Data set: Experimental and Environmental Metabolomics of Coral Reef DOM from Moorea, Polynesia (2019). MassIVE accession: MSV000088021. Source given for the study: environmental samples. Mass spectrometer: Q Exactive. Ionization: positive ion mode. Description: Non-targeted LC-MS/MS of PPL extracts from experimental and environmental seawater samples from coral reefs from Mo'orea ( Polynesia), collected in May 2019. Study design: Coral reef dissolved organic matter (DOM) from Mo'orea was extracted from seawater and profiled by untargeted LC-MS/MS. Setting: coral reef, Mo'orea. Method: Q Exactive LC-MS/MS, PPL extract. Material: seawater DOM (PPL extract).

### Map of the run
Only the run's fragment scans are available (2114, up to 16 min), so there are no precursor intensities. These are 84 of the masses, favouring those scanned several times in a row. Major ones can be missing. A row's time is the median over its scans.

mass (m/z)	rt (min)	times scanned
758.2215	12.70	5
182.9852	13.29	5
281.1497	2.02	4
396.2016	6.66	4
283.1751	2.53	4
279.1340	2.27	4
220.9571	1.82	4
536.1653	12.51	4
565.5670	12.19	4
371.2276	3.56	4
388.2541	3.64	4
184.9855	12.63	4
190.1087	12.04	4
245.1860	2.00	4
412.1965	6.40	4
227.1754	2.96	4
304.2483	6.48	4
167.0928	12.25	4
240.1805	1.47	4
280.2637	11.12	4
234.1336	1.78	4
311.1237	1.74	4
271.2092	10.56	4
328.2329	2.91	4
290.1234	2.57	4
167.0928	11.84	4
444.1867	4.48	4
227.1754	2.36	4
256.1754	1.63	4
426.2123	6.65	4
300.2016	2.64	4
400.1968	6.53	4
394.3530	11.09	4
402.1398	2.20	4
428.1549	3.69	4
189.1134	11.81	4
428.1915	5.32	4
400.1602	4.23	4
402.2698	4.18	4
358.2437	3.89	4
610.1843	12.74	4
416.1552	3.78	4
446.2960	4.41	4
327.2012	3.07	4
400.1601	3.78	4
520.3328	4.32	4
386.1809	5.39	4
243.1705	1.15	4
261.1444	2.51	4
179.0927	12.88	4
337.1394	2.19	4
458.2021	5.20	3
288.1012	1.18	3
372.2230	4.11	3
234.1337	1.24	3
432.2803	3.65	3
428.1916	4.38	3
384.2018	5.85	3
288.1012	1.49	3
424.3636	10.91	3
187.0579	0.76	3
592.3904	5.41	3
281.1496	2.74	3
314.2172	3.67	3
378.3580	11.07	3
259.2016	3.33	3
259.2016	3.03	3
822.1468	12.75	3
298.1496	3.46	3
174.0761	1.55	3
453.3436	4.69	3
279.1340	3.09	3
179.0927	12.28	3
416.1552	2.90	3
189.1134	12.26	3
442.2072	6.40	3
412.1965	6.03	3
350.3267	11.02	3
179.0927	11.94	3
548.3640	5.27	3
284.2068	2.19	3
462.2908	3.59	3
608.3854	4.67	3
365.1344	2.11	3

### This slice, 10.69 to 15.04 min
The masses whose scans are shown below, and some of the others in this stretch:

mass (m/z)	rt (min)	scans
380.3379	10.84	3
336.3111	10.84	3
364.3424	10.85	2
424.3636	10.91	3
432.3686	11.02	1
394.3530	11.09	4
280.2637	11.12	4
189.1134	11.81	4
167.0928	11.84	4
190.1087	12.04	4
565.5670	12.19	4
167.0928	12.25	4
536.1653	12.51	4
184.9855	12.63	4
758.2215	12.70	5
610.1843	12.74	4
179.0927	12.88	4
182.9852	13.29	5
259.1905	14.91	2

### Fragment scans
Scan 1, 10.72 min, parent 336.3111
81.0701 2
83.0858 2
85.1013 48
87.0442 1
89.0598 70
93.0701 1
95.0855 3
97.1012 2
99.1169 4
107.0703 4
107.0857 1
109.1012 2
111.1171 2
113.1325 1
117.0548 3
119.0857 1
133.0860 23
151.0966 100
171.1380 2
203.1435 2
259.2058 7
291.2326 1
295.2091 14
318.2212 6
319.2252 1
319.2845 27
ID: Likely Triethylene Glycol Monododecyl Ether, CCCCCCCCCCCCOCCOCCOCCO or a close isomer (C18H38O4, [M+NH4]+). (p = 0.72). Likely class: Organooxygen compounds.
Peak formulas, by exact mass:
- 319.2845: C18H39O4+ loss of NH3
- 151.0966: C6H15O4+
- 107.0703: C4H11O3+
- 85.1013: C6H13+

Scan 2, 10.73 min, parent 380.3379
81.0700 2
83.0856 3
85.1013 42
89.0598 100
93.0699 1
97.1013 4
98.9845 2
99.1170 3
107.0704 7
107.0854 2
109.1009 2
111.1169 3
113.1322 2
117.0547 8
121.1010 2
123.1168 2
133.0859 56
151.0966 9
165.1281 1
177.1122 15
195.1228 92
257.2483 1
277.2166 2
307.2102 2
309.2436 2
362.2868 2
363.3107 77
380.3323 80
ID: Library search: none. No confident formula. Neutral losses: NH3 to 363.3107. Small ions: 151.0966 C6H15O4+, 133.0859 C6H13O3+, 117.0547 C5H9O3+, 107.0704 C4H11O3+, 89.0598 C4H9O2+, 85.1013 C6H13+. Often a marker: 133.0859 (polyethylene glycol unit), 89.0598 (polyethylene glycol unit); isomers are possible.

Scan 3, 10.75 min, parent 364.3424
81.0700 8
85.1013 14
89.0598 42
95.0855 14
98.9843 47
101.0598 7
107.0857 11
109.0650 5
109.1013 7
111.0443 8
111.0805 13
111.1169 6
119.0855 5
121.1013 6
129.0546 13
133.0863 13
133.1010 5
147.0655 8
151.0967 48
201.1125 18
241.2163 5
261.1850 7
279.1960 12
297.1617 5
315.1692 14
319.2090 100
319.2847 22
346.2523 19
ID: Ion C20H46NO4+, likely [M+NH4]+ of C20H42O4; structure open.

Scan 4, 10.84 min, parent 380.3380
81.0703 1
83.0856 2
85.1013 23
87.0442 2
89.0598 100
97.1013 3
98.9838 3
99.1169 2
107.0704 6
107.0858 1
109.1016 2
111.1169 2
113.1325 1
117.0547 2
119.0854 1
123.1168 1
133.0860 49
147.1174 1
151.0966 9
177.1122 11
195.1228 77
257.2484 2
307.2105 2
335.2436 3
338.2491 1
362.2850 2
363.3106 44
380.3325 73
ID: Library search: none. No confident formula. Neutral losses: NH3 to 363.3106. Small ions: 151.0966 C6H15O4+, 133.0860 C6H13O3+, 107.0704 C4H11O3+, 89.0598 C4H9O2+, 85.1013 C6H13+. Often a marker: 133.0860 (polyethylene glycol unit), 89.0598 (polyethylene glycol unit); isomers are possible.

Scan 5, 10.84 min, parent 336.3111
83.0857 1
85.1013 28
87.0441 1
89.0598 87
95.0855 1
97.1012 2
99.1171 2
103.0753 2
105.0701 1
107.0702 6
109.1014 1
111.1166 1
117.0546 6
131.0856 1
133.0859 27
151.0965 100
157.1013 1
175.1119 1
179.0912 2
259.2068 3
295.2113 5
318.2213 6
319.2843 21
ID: Likely Triethylene Glycol Monododecyl Ether, CCCCCCCCCCCCOCCOCCOCCO or a close isomer (C18H38O4, [M+NH4]+). (p = 0.72). Likely class: Organooxygen compounds.
Peak formulas, by exact mass:
- 319.2843: C18H39O4+ loss of NH3
- 151.0965: C6H15O4+
- 117.0546: C5H9O3+
- 107.0702: C4H11O3+
- 85.1013: C6H13+

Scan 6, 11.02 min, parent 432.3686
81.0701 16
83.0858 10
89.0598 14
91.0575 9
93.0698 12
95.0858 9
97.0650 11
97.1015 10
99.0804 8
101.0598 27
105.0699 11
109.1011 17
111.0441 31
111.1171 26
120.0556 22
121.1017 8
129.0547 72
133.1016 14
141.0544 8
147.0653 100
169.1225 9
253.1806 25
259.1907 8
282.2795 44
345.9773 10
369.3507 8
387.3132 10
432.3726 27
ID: Ion formula C24H50NO5+; adduct and structure open. (p = 0.99). Likely class: Fatty Acyls.
Peak formulas, by exact mass:
- 432.3726: C24H50NO5+ precursor
- 282.2795: C18H36NO+
- 259.1907: C14H27O4+
- 169.1225: C10H17O2+
- 147.0653: C6H11O4+
- 141.0544: C7H9O3+
- 133.1016: C10H13+
- 129.0547: C6H9O3+
- 121.1017: C9H13+
- 111.1171: C8H15+
- 111.0441: C6H7O2+
- 109.1011: C8H13+
- 105.0699: C8H9+
- 101.0598: C5H9O2+
- 99.0804: C6H11O+
- 97.1015: C7H13+
- 97.0650: C6H9O+
- 95.0858: C7H11+
- 93.0698: C7H9+
- 83.0858: C6H11+
- 81.0701: C6H9+

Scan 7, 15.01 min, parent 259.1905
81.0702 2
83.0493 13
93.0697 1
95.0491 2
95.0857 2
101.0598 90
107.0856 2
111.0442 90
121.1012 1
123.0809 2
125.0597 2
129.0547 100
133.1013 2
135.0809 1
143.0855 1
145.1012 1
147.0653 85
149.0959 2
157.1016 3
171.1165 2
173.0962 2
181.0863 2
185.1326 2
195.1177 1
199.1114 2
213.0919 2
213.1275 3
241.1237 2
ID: Ion C14H27O4+, likely [M+H]+ of C14H26O4; structure open. (p = 0.99).
Peak formulas, by exact mass:
- 147.0653: C6H11O4+
- 129.0547: C6H9O3+
- 111.0442: C6H7O2+
- 101.0598: C5H9O2+
- 83.0493: C5H7O+

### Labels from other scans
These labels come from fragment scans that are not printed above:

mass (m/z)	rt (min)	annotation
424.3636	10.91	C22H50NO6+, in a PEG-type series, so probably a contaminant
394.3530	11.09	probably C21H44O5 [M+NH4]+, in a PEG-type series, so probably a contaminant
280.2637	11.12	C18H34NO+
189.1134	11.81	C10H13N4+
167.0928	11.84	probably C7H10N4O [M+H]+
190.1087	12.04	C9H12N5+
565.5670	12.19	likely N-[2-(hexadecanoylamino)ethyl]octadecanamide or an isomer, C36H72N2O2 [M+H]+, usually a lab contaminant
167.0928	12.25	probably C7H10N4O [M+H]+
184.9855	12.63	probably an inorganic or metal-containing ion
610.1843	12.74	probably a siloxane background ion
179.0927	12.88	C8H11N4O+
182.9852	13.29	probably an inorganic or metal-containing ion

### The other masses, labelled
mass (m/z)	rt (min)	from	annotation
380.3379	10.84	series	probably a PEG-type polymer or detergent, in a series with steps of C2H4O
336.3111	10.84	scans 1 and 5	likely Triethylene Glycol Monododecyl Ether or an isomer, C18H38O4 [M+NH4]+, usually a lab contaminant
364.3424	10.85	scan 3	probably C20H42O4 [M+NH4]+, in a PEG-type series, so probably a contaminant
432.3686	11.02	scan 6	C24H50NO5+
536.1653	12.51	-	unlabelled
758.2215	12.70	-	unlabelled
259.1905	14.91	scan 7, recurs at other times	probably C14H26O4 [M+H]+ (perhaps background, or a peak's tail)